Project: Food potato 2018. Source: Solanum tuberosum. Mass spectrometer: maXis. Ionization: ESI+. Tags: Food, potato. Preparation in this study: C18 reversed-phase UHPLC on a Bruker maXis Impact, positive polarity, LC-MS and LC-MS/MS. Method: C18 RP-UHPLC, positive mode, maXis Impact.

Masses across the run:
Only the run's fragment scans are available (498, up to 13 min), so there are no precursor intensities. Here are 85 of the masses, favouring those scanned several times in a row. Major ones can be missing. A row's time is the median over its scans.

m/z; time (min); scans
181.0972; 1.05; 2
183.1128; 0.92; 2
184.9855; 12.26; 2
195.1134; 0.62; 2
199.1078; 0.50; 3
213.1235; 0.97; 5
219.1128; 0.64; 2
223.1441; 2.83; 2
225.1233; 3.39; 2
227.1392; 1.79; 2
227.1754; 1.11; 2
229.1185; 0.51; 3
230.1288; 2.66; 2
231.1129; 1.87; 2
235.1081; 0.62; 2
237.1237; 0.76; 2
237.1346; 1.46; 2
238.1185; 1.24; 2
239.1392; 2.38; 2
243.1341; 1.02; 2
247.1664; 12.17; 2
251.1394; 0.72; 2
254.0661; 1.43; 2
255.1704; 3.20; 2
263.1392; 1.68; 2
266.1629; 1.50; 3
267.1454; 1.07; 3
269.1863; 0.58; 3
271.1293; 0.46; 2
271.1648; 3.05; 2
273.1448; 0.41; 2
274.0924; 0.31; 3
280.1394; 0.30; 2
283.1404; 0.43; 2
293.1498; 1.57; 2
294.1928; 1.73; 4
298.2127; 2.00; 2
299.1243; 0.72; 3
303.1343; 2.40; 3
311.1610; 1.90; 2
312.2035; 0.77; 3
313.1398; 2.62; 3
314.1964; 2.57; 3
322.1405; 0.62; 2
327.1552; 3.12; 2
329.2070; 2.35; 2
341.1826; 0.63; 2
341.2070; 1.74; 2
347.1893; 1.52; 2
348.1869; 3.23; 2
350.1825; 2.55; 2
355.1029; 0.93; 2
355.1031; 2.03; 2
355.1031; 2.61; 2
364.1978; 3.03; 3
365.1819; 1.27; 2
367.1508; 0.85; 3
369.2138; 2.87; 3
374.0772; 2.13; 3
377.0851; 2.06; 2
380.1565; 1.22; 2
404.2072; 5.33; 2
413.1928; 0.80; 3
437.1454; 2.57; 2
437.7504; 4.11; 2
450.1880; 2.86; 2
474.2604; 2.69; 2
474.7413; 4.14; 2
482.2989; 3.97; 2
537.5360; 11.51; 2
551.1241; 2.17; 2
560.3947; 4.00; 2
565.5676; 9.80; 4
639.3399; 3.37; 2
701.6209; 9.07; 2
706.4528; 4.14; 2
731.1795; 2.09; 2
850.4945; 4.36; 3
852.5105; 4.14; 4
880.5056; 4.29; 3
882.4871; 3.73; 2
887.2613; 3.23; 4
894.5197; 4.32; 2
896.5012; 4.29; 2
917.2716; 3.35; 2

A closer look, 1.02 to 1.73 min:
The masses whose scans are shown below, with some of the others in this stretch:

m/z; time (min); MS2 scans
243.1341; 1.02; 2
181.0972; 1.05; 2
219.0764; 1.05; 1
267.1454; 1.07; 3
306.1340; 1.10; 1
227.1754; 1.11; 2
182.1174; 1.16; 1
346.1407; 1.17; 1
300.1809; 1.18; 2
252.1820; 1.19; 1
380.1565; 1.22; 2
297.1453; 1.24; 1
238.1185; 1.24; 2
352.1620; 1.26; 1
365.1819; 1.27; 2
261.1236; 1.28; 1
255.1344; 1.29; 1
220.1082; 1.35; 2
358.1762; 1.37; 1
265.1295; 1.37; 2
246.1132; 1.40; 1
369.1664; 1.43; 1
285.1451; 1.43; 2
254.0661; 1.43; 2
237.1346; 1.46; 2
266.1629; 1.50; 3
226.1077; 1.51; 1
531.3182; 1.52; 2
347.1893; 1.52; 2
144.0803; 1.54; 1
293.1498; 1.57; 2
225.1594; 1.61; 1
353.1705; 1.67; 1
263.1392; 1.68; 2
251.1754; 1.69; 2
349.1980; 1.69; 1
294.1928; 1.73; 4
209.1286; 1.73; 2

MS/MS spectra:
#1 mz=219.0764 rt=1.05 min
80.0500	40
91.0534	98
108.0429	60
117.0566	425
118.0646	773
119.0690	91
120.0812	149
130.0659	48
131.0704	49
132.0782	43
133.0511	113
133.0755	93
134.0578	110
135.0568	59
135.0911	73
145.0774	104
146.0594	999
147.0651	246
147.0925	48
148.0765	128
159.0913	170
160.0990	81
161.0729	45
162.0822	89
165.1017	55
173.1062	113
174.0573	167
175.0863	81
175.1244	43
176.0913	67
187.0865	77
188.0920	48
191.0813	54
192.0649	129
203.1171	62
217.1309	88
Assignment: Ion C11H11N2O3+, likely [M+H]+ of C11H10N2O3; structure open.
Peak assignments:
  192.0649 = C10H10NO3+ (HCN lost)
  191.0813 = C10H11N2O2+ (CO lost)
  175.0863 = C10H11N2O+ (CO2 lost)
  146.0594 = C9H8NO+ (C2H3NO2 lost)
  135.0911 = C8H11N2+ (C3O3 lost)
  133.0755 = C8H9N2+ (C3H2O3 lost)
  133.0511 = C8H7NO+•
  130.0659 = C9H8N+ (C2H3NO3 lost)
  120.0812 = C8H10N+ (C3HNO3 lost)
  118.0646 = C8H8N+
  117.0566 = C8H7N+•
  91.0534 = C7H7+
  80.0500 = C5H6N+

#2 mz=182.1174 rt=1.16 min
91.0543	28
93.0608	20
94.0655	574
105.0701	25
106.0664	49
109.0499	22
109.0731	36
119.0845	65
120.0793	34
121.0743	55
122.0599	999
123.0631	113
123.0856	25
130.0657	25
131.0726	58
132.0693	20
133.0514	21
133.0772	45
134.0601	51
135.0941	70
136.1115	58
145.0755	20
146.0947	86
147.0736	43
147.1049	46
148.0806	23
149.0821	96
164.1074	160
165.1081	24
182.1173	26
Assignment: Ion C10H16NO2+, likely [M+H]+ of C10H15NO2; structure open.
Peak assignments:
  182.1173 = C10H16NO2+ (precursor)
  164.1074 = C10H14NO+ (H2O lost)
  136.1115 = C9H14N+ (CH2O2 lost)
  134.0601 = C8H8NO+
  122.0599 = C7H8NO+ (C3H8O lost)
  119.0845 = C9H11+ (CH5NO2 lost)
  94.0655 = C6H8N+ (C4H8O2 lost)

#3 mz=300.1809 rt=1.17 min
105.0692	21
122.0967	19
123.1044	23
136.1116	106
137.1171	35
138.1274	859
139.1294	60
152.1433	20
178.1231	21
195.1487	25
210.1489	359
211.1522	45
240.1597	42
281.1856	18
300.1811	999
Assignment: Formula only (level 4): ion C15H26NO5+; adduct uncertain.
Peak assignments:
  300.1811 = C15H26NO5+ (precursor)
  240.1597 = C13H22NO3+ (C2H4O2 lost)
  210.1489 = C12H20NO2+ (C3H6O3 lost)
  138.1274 = C9H16N+
  136.1116 = C9H14N+

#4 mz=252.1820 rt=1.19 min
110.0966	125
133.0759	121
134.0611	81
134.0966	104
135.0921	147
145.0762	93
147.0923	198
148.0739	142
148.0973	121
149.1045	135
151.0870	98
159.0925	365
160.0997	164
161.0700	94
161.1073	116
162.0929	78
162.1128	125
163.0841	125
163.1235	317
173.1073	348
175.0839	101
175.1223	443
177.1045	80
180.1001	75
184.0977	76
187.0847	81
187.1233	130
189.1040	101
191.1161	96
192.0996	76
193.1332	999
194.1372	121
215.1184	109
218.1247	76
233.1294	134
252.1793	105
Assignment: Ion C12H22N5O+, likely [M+H]+ of C12H21N5O; structure open.
Peak assignments:
  252.1793 = C12H22N5O+ (precursor)
  193.1332 = C11H17N2O+ (CH5N3 lost)
  175.1223 = C11H15N2+ (CH7N3O lost)
  173.1073 = C11H13N2+
  163.1235 = C10H15N2+ (C2H7N3O lost)
  163.0841 = C7H9N5+•
  161.1073 = C10H13N2+ (C2H9N3O lost)
  160.0997 = C10H12N2+•
  151.0870 = C8H11N2O+
  148.0739 = C7H8N4+•
  147.0923 = C9H11N2+
  145.0762 = C9H9N2+
  135.0921 = C8H11N2+
  134.0966 = C9H12N+
  133.0759 = C8H9N2+
  110.0966 = C7H12N+

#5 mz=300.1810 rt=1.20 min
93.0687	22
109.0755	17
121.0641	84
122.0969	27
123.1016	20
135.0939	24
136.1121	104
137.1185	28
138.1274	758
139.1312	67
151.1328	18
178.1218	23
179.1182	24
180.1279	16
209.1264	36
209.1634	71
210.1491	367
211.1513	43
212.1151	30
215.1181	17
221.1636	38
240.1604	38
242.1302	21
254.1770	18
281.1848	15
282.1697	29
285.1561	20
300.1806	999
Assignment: Ranked ion formulas (unconfirmed): C15H26NO5+ 0.94. If right, neutral C15H25NO5, [M+H]+. Under C15H26NO5+: fragment formulas: 210.1491 C12H20NO2+, 138.1274 C9H16N+, 136.1121 C9H14N+, 121.0641 C8H9O+. Losses from the precursor: C6H10O5 to 138.1274.

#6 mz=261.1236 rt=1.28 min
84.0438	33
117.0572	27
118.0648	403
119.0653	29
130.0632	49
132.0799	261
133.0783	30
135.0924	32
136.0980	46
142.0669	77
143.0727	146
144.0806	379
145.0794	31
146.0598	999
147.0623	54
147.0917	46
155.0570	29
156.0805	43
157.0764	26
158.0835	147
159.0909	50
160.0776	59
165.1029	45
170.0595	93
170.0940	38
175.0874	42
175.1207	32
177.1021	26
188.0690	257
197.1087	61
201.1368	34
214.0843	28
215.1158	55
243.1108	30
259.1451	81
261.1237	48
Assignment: Ion C14H17N2O3+, likely [M+H]+ of C14H16N2O3; structure open. Class: Indoles and derivatives.
Peak assignments:
  261.1237 = C14H17N2O3+ (precursor)
  170.0595 = C11H8NO+ (C3H9NO2 lost)
  165.1029 = C9H13N2O+ (C5H4O2 lost)
  159.0909 = C10H11N2+
  158.0835 = C10H10N2+•
  156.0805 = C11H10N+
  147.0917 = C9H11N2+
  146.0598 = C9H8NO+
  144.0806 = C10H10N+
  143.0727 = C10H9N+•
  132.0799 = C9H10N+
  118.0648 = C8H8N+
Candidates for C14H16N2O3 [M+H]+, with the chance of each:
  44% 3-(1H-indol-3-yl)-2-(2-oxopropylamino)propanoic acid, CC(=O)CNC(Cc1c[nH]c2ccccc12)C(=O)O
  4% CC(C=O)NC(Cc1c[nH]c2ccccc12)C(=O)O
  52% other

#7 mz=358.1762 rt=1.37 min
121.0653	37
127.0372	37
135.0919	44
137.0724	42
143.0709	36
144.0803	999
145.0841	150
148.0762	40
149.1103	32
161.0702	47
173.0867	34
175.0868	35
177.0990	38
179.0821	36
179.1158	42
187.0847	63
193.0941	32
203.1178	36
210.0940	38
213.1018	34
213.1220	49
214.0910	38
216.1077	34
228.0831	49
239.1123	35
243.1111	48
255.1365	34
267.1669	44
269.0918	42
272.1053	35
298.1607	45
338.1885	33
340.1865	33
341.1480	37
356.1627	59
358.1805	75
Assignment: Tentative composition C19H24N3O4+.
Peak assignments:
  269.0918 = C15H13N2O3+ (C4H11NO lost)
  161.0702 = C9H9N2O+
  148.0762 = C9H10NO+
  144.0803 = C10H10N+
  135.0919 = C8H11N2+

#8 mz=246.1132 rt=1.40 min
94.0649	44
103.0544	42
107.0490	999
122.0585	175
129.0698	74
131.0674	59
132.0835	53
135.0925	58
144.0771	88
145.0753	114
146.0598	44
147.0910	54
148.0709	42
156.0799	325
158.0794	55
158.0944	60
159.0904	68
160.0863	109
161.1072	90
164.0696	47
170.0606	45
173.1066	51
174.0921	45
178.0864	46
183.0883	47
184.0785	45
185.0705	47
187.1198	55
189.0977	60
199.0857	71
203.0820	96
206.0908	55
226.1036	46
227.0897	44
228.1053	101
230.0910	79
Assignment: Tentative composition C14H16NO3+.
Peak assignments:
  178.0864 = C10H12NO2+ (C4H4O lost)
  170.0606 = C11H8NO+ (C3H8O2 lost)
  164.0696 = C9H10NO2+ (C5H6O lost)
  156.0799 = C11H10N+ (C3H6O3 lost)
  146.0598 = C9H8NO+
  129.0698 = C10H9+
  107.0490 = C7H7O+
  103.0544 = C8H7+
  94.0649 = C6H8N+

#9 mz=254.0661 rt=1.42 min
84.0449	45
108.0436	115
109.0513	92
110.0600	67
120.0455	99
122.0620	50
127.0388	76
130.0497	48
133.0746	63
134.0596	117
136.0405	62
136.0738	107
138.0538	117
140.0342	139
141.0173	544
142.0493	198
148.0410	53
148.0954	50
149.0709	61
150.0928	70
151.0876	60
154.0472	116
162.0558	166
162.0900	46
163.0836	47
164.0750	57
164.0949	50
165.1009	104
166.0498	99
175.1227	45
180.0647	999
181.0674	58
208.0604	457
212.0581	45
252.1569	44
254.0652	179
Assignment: Ion C11H12NO6+, likely [M+H]+ of C11H11NO6; structure open. Class: Carboxylic acids and derivatives.
Peak assignments:
  254.0652 = C11H12NO6+ (precursor)
  208.0604 = C10H10NO4+ (CH2O2 lost)
  180.0647 = C9H10NO3+ (C2H2O3 lost)
  166.0498 = C8H8NO3+ (C3H4O3 lost)
  142.0493 = C6H8NO3+
  141.0173 = C6H5O4+
  140.0342 = C6H6NO3+
  138.0538 = C7H8NO2+
  134.0596 = C8H8NO+
  130.0497 = C5H8NO3+
  127.0388 = C6H7O3+
  110.0600 = C6H8NO+
  108.0436 = C6H6NO+
  84.0449 = C4H6NO+

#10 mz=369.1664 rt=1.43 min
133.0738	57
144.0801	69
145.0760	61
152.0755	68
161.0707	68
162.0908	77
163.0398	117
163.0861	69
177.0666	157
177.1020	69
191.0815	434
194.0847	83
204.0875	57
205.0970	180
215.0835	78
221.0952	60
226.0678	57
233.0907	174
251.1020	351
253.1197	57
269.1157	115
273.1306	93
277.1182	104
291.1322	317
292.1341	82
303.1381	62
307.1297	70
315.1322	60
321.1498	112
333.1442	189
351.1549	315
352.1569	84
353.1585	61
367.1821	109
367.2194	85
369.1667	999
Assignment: Losses from the precursor: H2O to 351.1549, 2 H2O to 333.1442. By mass alone: 145.0760 C9H9N2+, 144.0801 C10H10N+.

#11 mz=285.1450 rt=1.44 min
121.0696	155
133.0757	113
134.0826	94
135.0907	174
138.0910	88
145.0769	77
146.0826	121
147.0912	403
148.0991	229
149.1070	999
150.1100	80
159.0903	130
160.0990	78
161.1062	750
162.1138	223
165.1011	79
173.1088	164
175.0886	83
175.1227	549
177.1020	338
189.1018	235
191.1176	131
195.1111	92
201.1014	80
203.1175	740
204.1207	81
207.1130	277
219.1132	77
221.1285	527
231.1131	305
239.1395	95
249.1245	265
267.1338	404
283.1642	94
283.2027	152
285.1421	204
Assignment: Ion C13H21N2O5+, likely [M+H]+ of C13H20N2O5; structure open.
Peak assignments:
  285.1421 = C13H21N2O5+ (precursor)
  267.1338 = C13H19N2O4+ (H2O lost)
  239.1395 = C12H19N2O3+ (CH2O2 lost)
  231.1131 = C13H15N2O2+ (3 H2O lost)
  221.1285 = C12H17N2O2+ (CH2O2 + H2O lost)
  219.1132 = C12H15N2O2+
  207.1130 = C11H15N2O2+ (C2H6O3 lost)
  203.1175 = C12H15N2O+
  201.1014 = C12H13N2O+
  191.1176 = C11H15N2O+ (C2H6O4 lost)
  189.1018 = C11H13N2O+
  177.1020 = C10H13N2O+
  175.1227 = C11H15N2+
  165.1011 = C9H13N2O+
  161.1062 = C10H13N2+
  149.1070 = C9H13N2+
  148.0991 = C9H12N2+•
  147.0912 = C9H11N2+
  146.0826 = C9H10N2+•
  138.0910 = C8H12NO+
  135.0907 = C8H11N2+
  133.0757 = C8H9N2+

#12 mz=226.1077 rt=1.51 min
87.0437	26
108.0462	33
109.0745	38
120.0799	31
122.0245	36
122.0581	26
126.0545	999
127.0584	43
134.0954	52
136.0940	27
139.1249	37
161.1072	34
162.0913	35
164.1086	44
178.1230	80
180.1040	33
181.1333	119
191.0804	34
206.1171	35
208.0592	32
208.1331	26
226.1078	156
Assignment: Ion C11H16NO4+, likely [M+H]+ of C11H15NO4; structure open.
Peak assignments:
  226.1078 = C11H16NO4+ (precursor)
  134.0954 = C9H12N+ (C2H4O4 lost)
  126.0545 = C6H8NO2+

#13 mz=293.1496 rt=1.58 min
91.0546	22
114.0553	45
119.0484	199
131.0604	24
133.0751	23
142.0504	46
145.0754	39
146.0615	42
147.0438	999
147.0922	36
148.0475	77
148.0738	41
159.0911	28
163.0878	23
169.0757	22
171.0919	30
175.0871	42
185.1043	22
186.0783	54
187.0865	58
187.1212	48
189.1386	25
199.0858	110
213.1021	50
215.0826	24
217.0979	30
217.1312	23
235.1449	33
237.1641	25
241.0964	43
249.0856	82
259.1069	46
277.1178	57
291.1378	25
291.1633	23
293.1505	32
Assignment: Ion C15H21N2O4+, likely [M+H]+ of C15H20N2O4; structure open. A better scan would help confirm this.
Peak assignments:
  293.1505 = C15H21N2O4+ (precursor)
  277.1178 = C14H17N2O4+ (CH4 lost)
  259.1069 = C14H15N2O3+
  249.0856 = C12H13N2O4+ (C3H8 lost)
  241.0964 = C14H13N2O2+
  213.1021 = C13H13N2O+
  199.0858 = C12H11N2O+
  187.0865 = C11H11N2O+
  175.0871 = C10H11N2O+
  147.0438 = C9H7O2+
  142.0504 = C6H8NO3+
  119.0484 = C8H7O+
  114.0553 = C5H8NO2+
Candidates for C15H20N2O4 [M+H]+, with the chance of each:
  12% NC(CCCCNC(=O)C=Cc1ccc(O)cc1)C(=O)O (in silico)
  8% NCCCCC(NC(=O)C=Cc1ccc(O)cc1)C(=O)O (in silico)
  80% other

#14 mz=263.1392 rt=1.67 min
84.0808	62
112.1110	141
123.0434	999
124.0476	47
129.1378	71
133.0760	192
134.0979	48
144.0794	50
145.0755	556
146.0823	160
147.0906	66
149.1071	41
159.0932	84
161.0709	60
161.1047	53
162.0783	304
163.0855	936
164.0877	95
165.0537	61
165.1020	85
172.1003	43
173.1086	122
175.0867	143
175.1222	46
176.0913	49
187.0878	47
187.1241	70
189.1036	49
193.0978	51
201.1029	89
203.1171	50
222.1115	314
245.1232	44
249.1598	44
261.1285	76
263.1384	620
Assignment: Tentative composition C14H19N2O3+.
Peak assignments:
  263.1384 = C14H19N2O3+ (precursor)
  222.1115 = C12H16NO3+ (C2H3N lost)
  203.1171 = C12H15N2O+ (C2H4O2 lost)
  201.1029 = C12H13N2O+ (C2H6O2 lost)
  193.0978 = C10H13N2O2+ (C4H6O lost)
  175.1222 = C11H15N2+ (C3H4O3 lost)
  175.0867 = C10H11N2O+ (C4H8O2 lost)
  165.1020 = C9H13N2O+ (C5H6O2 lost)
  165.0537 = C9H9O3+ (C5H10N2 lost)
  163.0855 = C9H11N2O+
  162.0783 = C9H10N2O+•
  161.0709 = C9H9N2O+
  149.1071 = C9H13N2+
  147.0906 = C9H11N2+
  145.0755 = C9H9N2+
  133.0760 = C8H9N2+
  123.0434 = C7H7O2+
  112.1110 = C7H14N+
  84.0808 = C5H10N+

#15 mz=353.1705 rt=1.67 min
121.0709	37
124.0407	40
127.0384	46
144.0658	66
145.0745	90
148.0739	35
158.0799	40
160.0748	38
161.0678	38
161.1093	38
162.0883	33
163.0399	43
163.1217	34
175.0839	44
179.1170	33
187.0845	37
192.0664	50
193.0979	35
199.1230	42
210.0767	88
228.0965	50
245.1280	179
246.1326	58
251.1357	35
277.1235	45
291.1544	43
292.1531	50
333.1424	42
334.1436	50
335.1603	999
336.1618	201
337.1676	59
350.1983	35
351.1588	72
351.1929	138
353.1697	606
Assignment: Ranked ion formulas (unconfirmed): C17H25N2O6+ 0.92. If right, neutral C17H24N2O6, [M+H]+. Under C17H25N2O6+: peaks explained: 335.1603 C17H23N2O5+, 292.1531 C16H22NO4+, 245.1280 C14H17N2O2+, 210.0767 C10H12NO4+, 199.1230 C13H15N2+, 144.0658 C6H10NO3+, 127.0384 C6H7O3+. Losses from the precursor: H2O to 335.1603.

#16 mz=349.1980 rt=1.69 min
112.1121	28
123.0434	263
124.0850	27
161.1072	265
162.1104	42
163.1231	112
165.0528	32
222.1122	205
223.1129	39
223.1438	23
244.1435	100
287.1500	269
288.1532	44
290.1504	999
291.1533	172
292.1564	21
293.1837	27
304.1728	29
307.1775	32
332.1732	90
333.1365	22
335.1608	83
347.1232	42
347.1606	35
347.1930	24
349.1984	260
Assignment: By mass alone: 163.1231 C10H15N2+, 161.1072 C10H13N2+.

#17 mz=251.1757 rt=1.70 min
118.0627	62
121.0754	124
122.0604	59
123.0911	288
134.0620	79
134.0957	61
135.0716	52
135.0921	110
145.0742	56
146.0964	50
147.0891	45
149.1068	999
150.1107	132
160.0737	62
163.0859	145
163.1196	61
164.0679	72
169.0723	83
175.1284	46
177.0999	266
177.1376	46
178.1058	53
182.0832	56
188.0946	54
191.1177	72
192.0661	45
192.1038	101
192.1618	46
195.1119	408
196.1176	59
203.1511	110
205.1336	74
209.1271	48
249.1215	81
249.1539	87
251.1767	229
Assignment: Ion C14H23N2O2+, likely [M+H]+ of C14H22N2O2; structure open.
Peak assignments:
  251.1767 = C14H23N2O2+ (precursor)
  209.1271 = C11H17N2O2+ (C3H6 lost)
  205.1336 = C12H17N2O+ (C2H6O lost)
  195.1119 = C10H15N2O2+ (C4H8 lost)
  191.1177 = C11H15N2O+ (C3H8O lost)
  177.1376 = C11H17N2+ (C3H6O2 lost)
  163.0859 = C9H11N2O+ (C5H12O lost)
  149.1068 = C9H13N2+
  146.0964 = C10H12N+
  135.0921 = C8H11N2+
  134.0957 = C9H12N+
  123.0911 = C7H11N2+
  122.0604 = C7H8NO+
  121.0754 = C7H9N2+
Candidates for C14H22N2O2 [M+H]+, with the chance of each:
  13% 4-[6-(dimethylamino)-3-pyridinyl]-2,2-dimethyloxan-4-ol, CN(C)c1ccc(C2(O)CCOC(C)(C)C2)cn1
  87% other

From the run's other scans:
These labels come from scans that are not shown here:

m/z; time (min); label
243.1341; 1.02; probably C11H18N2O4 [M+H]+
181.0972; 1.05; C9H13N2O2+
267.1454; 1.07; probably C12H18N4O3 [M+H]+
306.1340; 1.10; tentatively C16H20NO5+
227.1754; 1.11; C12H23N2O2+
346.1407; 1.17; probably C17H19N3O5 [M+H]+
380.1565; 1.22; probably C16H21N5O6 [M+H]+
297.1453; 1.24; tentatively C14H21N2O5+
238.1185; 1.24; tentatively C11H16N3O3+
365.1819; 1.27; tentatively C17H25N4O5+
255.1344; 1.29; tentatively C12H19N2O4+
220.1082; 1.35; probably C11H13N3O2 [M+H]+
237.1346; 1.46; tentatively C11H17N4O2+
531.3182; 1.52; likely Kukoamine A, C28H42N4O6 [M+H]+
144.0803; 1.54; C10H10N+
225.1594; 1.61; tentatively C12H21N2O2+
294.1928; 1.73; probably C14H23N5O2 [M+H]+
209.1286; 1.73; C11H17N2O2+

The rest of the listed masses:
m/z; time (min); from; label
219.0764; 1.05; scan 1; probably C11H10N2O3 [M+H]+
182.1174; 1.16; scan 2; probably C10H15NO2 [M+H]+
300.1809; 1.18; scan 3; C15H26NO5+
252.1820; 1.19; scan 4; probably C12H21N5O [M+H]+
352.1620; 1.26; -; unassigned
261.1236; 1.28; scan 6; probably C14H16N2O3 [M+H]+
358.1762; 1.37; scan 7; tentatively C19H24N3O4+
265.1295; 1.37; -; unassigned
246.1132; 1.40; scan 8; tentatively C14H16NO3+
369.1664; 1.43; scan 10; unassigned
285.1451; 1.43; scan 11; probably C13H20N2O5 [M+H]+
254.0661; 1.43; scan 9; probably C11H11NO6 [M+H]+
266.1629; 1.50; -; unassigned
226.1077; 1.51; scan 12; probably C11H15NO4 [M+H]+
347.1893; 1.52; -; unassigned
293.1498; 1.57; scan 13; probably C15H20N2O4 [M+H]+
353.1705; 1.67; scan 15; unassigned
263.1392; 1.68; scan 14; tentatively C14H19N2O3+
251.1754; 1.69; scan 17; probably C14H22N2O2 [M+H]+
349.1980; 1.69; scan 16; unassigned